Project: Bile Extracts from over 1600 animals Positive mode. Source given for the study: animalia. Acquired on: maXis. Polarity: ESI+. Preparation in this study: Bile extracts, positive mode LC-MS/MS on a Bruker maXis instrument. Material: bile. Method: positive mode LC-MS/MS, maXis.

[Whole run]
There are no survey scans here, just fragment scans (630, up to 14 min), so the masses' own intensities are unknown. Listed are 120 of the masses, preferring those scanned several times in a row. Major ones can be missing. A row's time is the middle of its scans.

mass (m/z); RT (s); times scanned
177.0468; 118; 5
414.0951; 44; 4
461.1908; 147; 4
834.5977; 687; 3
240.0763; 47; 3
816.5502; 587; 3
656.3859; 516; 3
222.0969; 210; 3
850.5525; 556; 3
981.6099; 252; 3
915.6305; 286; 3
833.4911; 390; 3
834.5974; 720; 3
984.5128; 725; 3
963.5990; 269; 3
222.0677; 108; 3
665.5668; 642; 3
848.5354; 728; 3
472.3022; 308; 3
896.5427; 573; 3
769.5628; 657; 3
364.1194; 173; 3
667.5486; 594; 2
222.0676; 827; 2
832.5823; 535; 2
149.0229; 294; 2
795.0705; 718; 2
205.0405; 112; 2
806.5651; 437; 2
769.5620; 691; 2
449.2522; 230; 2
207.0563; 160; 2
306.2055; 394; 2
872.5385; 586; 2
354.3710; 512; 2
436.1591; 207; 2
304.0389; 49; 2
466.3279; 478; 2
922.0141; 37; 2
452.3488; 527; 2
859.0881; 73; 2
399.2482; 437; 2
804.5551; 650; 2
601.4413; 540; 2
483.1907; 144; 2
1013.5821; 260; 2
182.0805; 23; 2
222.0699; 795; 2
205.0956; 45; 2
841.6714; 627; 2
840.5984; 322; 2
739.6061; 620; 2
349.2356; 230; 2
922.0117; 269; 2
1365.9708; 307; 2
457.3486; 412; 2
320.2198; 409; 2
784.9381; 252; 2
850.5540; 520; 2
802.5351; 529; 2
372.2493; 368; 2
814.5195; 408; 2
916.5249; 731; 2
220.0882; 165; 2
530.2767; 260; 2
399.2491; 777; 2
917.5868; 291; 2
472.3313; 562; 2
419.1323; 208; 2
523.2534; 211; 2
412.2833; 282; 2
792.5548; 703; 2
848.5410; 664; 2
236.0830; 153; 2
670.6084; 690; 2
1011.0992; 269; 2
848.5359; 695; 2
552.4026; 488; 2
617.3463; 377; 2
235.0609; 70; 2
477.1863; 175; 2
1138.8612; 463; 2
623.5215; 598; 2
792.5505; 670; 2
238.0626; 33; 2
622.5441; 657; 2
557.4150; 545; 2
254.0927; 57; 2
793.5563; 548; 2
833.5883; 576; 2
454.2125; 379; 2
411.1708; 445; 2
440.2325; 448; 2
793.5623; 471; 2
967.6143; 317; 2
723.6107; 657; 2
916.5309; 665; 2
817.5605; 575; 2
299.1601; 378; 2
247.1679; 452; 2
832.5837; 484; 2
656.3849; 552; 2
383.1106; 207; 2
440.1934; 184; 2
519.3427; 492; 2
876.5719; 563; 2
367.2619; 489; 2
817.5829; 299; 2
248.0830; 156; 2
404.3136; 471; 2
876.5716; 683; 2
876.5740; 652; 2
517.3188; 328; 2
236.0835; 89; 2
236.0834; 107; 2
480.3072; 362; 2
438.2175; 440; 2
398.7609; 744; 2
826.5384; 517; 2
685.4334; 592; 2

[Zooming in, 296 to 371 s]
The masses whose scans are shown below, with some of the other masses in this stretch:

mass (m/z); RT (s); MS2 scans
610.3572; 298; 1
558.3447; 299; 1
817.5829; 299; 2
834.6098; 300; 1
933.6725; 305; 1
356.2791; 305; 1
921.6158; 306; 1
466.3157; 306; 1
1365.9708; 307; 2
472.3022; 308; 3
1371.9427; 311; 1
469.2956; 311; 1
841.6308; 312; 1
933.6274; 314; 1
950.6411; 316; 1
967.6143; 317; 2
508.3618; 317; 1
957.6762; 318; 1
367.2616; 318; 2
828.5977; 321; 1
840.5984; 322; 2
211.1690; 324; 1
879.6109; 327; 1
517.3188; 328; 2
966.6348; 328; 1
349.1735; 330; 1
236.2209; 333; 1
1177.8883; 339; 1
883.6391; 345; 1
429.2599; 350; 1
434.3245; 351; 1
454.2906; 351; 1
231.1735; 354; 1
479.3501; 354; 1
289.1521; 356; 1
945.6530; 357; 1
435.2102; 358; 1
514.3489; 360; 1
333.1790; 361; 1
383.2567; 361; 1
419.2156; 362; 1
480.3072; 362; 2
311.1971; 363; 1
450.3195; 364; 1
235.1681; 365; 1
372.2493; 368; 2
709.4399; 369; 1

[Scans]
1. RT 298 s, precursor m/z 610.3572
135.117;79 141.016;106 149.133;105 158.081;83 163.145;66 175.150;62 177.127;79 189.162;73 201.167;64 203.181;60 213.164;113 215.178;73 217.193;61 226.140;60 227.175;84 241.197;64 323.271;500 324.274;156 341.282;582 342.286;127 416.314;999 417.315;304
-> Tentatively CC(CCC(=O)NCC(=O)O)C1CCC2C3CCC4CC(OC5OC(C(=O)O)C(O)C(O)C5O)CCC4(C)C3CCC12C or a related isomer (C32H51NO10, [M+H]+). Estimated probability 0.57. Likely class: Steroids and steroid derivatives.

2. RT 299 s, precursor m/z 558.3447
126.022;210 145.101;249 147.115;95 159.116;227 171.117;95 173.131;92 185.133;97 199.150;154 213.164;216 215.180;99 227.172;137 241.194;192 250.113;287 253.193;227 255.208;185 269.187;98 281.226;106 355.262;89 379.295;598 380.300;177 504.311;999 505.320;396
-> Tentatively CC(CCCC(C)C1CCC2C3C(O)CC4CC(O)CCC4(C)C3CC(O)C12C)C(=O)NCCS(=O)(=O)O or a related isomer (C29H51NO7S, [M+H]+). Estimated probability 0.51. Likely class: Steroids and steroid derivatives.
Possible structures for C29H51NO7S [M+H]+ (probability): CC(CCCC(C)C1CCC2C3C(O)CC4CC(O)CCC4(C)C3CC(O)C12C)C(=O)NCCS(=O)(=O)O (0.27); CC(CCCC(C)C1C(O)CC2C3C(O)CC4CC(O)CCC4(C)C3CCC21C)C(=O)NCCS(=O)(=O)O (in silico) (0.06); CC(CCCC(C)C1CCC2C3C(O)CC4CC(O)CC(O)C4(C)C3CCC12C)C(=O)NCCS(=O)(=O)O (0.05); not listed (0.62)

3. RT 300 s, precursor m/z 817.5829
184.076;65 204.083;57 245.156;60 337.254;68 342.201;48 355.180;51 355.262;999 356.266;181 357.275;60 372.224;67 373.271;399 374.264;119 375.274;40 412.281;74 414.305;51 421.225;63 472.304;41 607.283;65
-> Tentative composition C48H81O10+. Estimated probability 0.80.

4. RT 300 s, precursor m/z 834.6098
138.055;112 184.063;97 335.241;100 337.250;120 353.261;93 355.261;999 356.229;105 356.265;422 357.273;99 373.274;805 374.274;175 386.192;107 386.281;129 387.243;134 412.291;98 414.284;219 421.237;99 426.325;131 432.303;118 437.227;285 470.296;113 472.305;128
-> Tentative composition C48H84NO10+. Another ion of the same compound would help confirm this. Estimated probability 0.85.

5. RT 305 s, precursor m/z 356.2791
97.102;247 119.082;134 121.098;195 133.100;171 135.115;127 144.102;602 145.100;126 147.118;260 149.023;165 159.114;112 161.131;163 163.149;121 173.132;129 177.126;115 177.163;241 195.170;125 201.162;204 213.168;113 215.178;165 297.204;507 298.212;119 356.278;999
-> Tentative composition C20H38NO4+. Estimated probability 0.71.

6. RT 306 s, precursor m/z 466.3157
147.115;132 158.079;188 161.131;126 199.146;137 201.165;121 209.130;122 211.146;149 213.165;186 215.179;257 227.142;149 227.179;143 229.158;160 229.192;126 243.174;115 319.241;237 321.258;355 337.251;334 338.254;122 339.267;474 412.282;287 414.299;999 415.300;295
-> Ion formula C26H44NO6+; adduct and structure open. Estimated probability 1.00. Likely class: Steroids and steroid derivatives.

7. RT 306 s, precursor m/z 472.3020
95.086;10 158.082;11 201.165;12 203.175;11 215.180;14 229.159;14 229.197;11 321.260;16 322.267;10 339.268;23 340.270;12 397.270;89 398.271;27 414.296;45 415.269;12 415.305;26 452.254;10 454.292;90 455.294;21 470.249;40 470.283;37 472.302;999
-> Tentatively glycodeoxycholic acid, CC(CCC(=O)NCC(=O)O)C1CCC2C3CCC4CC(O)CCC4(C)C3CC(O)C12C (C26H43NO5, [M+Na]+). Estimated probability 0.59. Likely class: Steroids and steroid derivatives.
Possible structures for C26H43NO5 [M+Na]+ (probability): glycodeoxycholic acid, CC(CCC(=O)NCC(=O)O)C1CCC2C3CCC4CC(O)CCC4(C)C3CC(O)C12C (0.59); CC(CCC(=O)NCC(=O)O)C1CCC2C3C(O)CC4CCCCC4(C)C3CC(O)C12C (in silico) (0.03); not listed (0.38)

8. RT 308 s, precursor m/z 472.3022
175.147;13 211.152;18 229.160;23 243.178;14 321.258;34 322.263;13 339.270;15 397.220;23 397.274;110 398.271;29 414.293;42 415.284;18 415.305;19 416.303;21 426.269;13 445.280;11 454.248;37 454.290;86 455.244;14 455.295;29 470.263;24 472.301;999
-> Tentatively glycodeoxycholic acid, CC(CCC(=O)NCC(=O)O)C1CCC2C3CCC4CC(O)CCC4(C)C3CC(O)C12C (C26H43NO5, [M+Na]+). Estimated probability 0.59. Likely class: Steroids and steroid derivatives.
Possible structures for C26H43NO5 [M+Na]+ (probability): glycodeoxycholic acid, CC(CCC(=O)NCC(=O)O)C1CCC2C3CCC4CC(O)CCC4(C)C3CC(O)C12C (0.59); CC(CCC(=O)NCC(=O)O)C1CCC2C3C(O)CC4CCCCC4(C)C3CC(O)C12C (in silico) (0.03); not listed (0.38)

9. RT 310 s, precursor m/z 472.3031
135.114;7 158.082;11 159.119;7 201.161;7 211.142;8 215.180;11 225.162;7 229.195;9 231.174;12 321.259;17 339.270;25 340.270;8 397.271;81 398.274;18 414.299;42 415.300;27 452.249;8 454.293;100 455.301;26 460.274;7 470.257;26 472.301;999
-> Tentatively glycodeoxycholic acid, CC(CCC(=O)NCC(=O)O)C1CCC2C3CCC4CC(O)CCC4(C)C3CC(O)C12C (C26H43NO5, [M+Na]+). Estimated probability 0.61. Likely class: Steroids and steroid derivatives.
Possible structures for C26H43NO5 [M+Na]+ (probability): glycodeoxycholic acid, CC(CCC(=O)NCC(=O)O)C1CCC2C3CCC4CC(O)CCC4(C)C3CC(O)C12C (0.61); CC(CCC(=O)NCC(=O)O)C1CCC2C3C(O)CC4CCCCC4(C)C3CC(O)C12C (in silico) (0.03); not listed (0.36)

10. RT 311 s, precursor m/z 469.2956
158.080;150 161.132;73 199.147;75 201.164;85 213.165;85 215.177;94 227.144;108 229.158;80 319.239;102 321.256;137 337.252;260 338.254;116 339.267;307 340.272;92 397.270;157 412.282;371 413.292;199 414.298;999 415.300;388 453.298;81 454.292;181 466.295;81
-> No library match. No formula scored well. Precursor loses C5H8O4 to 337.252. Low-mass fragments fit 161.132 C12H17+.

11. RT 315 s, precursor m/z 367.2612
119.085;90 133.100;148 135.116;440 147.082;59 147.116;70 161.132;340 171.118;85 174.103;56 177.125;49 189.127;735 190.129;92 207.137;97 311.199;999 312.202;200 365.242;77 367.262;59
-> Ion formula C25H35O2+; adduct and structure open. Estimated probability 0.92.

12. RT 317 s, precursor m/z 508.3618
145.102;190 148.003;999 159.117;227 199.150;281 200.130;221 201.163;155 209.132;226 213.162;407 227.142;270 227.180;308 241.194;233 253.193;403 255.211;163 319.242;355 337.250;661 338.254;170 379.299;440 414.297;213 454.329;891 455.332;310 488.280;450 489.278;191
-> Likely Val-CA, CC(C)C(NC(=O)CCC(C)C1CCC2C3C(O)CC4CC(O)CCC4(C)C3CC(O)C12C)C(=O)O or a close isomer (C29H49NO6, [M+H]+). Estimated probability 0.79. Likely class: Steroids and steroid derivatives.

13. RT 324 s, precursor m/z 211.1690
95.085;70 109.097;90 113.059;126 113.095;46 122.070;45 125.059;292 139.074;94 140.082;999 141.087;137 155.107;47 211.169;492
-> Ion formula C13H23O2+; adduct and structure open. Estimated probability 0.97.
Possible structures for C13H22O2 [M+H]+ (probability): Terpinyl propionate, CCC(=O)OC(C)(C)C1CC=C(C)CC1 (0.09); 5-methyl-3-(5-methylheptyl)furan-2(5H)-one, CCC(C)CCCCC1=CC(C)OC1=O (0.05); 1,5-Dimethyl-1-vinylhex-4-enyl propionate, C=CC(C)(CCC=C(C)C)OC(=O)CC (0.04); not listed (0.82)

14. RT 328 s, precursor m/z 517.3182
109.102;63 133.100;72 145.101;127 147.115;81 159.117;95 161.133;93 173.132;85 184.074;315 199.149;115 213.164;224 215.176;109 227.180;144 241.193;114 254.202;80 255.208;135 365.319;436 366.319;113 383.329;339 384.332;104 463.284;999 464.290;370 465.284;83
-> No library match. No formula scored well. Low-mass fragments fit 173.132 C13H17+, 161.133 C12H17+, 159.117 C12H15+, 145.101 C11H13+, 109.102 C8H13+.

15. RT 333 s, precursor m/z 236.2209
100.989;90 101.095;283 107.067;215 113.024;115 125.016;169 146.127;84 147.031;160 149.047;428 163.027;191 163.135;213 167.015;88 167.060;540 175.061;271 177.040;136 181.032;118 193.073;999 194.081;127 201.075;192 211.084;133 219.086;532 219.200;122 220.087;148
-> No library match. No formula scored well.

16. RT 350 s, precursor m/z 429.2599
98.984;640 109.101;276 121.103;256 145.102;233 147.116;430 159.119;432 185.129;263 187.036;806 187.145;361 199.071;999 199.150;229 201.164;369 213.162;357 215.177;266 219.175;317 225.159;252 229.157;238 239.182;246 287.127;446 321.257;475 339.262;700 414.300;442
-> Tentative composition C26H37O5+. The call may need more than this one scan. Much of the strong signal is not assigned to this ion.

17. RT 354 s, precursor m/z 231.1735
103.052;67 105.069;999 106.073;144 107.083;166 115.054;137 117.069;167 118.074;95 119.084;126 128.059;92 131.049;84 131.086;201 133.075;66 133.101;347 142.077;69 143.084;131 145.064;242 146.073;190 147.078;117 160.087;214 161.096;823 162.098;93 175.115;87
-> Ion formula C16H23O+; adduct and structure open. Estimated probability 0.91.

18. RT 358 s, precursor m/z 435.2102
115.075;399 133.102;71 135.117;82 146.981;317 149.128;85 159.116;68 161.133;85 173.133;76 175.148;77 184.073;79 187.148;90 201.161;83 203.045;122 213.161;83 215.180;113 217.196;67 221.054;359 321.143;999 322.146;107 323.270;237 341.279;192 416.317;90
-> Tentatively bis(2-butoxyethyl) 2-(4-oxobutoxy)ethyl phosphate, CCCCOCCOP(=O)(OCCOCCCC)OCCOCCCC=O (C18H37O8P, [M+Na]+). Estimated probability 0.69. Likely class: Organic phosphoric acids and derivatives.
Possible structures for C18H37O8P [M+Na]+ (probability): bis(2-butoxyethyl) 2-(4-oxobutoxy)ethyl phosphate, CCCCOCCOP(=O)(OCCOCCCC)OCCOCCCC=O (0.69); not listed (0.31)

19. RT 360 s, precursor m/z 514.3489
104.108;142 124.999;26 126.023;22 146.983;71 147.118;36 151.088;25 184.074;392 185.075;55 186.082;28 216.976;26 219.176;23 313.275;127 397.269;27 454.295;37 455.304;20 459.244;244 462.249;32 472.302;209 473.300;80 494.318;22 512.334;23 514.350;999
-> Tentative composition C24H53NO8P+. Another ion of the same compound would help confirm this. Estimated probability 0.53.

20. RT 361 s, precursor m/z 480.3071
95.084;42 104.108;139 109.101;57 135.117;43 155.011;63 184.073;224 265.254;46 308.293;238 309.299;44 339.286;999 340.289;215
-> Ion formula C23H47NO7P+; adduct and structure open. Estimated probability 0.97. Likely class: Glycerophospholipids. A better scan would help confirm this.

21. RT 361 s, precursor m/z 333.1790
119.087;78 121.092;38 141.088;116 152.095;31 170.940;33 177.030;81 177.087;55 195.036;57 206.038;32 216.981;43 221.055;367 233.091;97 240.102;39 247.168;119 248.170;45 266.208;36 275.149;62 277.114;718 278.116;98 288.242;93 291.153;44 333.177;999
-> Tentative composition C14H31NaO5P+.

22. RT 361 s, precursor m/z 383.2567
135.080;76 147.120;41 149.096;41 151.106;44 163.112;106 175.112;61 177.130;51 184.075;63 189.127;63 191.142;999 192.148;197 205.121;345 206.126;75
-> C25H35O3+; most likely C25H34O3 as [M+H]+. No structure assigned. Estimated probability 0.82. Likely class: Benzene and substituted derivatives.

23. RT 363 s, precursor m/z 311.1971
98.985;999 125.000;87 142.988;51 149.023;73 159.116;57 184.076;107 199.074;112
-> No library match. Formula candidates: C14H32O5P+ 0.27.

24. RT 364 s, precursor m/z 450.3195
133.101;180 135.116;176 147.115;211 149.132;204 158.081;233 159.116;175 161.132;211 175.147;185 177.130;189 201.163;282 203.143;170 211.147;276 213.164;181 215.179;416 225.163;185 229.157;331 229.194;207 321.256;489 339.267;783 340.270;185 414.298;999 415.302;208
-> [M+H]+ of C26H43NO5, probably Glycoursodeoxycholic acid, CC(CCC(=O)NCC(=O)O)C1CCC2C3C(O)CC4CC(O)CCC4(C)C3CCC12C. Estimated probability 0.82. Likely class: Steroids and steroid derivatives.
Possible structures for C26H43NO5 [M+H]+ (probability): Glycoursodeoxycholic acid, CC(CCC(=O)NCC(=O)O)C1CCC2C3C(O)CC4CC(O)CCC4(C)C3CCC12C (0.82); glycodeoxycholic acid, CC(CCC(=O)NCC(=O)O)C1CCC2C3CCC4CC(O)CCC4(C)C3CC(O)C12C (0.03); not listed (0.15)

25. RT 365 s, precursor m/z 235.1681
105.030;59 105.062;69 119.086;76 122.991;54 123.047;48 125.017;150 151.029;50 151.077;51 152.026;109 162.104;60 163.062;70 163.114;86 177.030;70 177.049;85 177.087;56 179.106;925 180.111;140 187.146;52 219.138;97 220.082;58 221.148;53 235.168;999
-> C15H23O2+; most likely C15H22O2 as [M+H]+. No structure assigned. Estimated probability 0.90.

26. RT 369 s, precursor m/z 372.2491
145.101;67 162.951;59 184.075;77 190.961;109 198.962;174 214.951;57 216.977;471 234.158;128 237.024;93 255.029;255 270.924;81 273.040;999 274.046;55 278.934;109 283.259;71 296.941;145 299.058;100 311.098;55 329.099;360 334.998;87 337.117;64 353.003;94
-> Tentative composition C16H39NO6P+. Another ion of the same compound would help confirm this. Much of the strong signal is not assigned to this ion.

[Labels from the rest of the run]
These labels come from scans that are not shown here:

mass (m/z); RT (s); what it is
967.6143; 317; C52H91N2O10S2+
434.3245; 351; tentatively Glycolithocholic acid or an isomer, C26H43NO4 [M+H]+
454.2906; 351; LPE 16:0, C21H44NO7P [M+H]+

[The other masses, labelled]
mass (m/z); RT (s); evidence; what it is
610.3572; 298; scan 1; tentatively CC(CCC(=O)NCC(=O)O)C1CCC2C3CCC4CC(OC5OC(C(=O)O)C(O)C(O)C5O)CCC4(C)C3CCC12C or an isomer, C32H51NO10 [M+H]+
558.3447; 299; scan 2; tentatively CC(CCCC(C)C1CCC2C3C(O)CC4CC(O)CCC4(C)C3CC(O)C12C)C(=O)NCCS(=O)(=O)O or an isomer, C29H51NO7S [M+H]+
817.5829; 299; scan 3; tentatively C48H81O10+
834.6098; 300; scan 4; tentatively C48H84NO10+
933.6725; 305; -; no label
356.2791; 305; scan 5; tentatively C20H38NO4+
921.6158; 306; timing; probably [2M+Na]+ of the molecule that gives 472.3022 (tentatively glycodeoxycholic acid)
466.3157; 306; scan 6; C26H44NO6+
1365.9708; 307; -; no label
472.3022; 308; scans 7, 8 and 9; tentatively glycodeoxycholic acid, C26H43NO5 [M+Na]+
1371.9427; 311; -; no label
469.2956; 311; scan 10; no label
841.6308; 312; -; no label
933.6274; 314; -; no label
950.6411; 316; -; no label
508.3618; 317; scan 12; likely Val-CA or an isomer, C29H49NO6 [M+H]+
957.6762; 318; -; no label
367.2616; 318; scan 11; C25H35O2+
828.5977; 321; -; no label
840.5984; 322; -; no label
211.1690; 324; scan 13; C13H23O2+
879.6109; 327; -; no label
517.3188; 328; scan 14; no label
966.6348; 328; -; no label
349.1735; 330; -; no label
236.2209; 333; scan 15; no label
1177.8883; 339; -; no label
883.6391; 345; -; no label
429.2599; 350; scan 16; tentatively C26H37O5+ (the spectrum may be mixed)
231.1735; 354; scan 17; C16H23O+
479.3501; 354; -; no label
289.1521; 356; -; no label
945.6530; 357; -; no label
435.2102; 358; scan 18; tentatively bis(2-butoxyethyl) 2-(4-oxobutoxy)ethyl phosphate, C18H37O8P [M+Na]+, usually a lab contaminant
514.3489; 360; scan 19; tentatively C24H53NO8P+
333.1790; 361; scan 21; tentatively C14H31NaO5P+
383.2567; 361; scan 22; probably C25H34O3 [M+H]+
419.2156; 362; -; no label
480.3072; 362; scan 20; probably C23H47NO7P+
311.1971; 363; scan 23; no label
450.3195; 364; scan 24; likely Glycoursodeoxycholic acid, C26H43NO5 [M+H]+
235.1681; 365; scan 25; probably C15H22O2 [M+H]+
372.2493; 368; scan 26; tentatively C16H39NO6P+ (the spectrum may be mixed)
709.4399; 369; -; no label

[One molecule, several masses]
- At 308 s, 2 masses probably come from one molecule, tentatively glycodeoxycholic acid (C26H43NO5): 472.3022 [M+Na]+ and 921.6158 [2M+Na]+.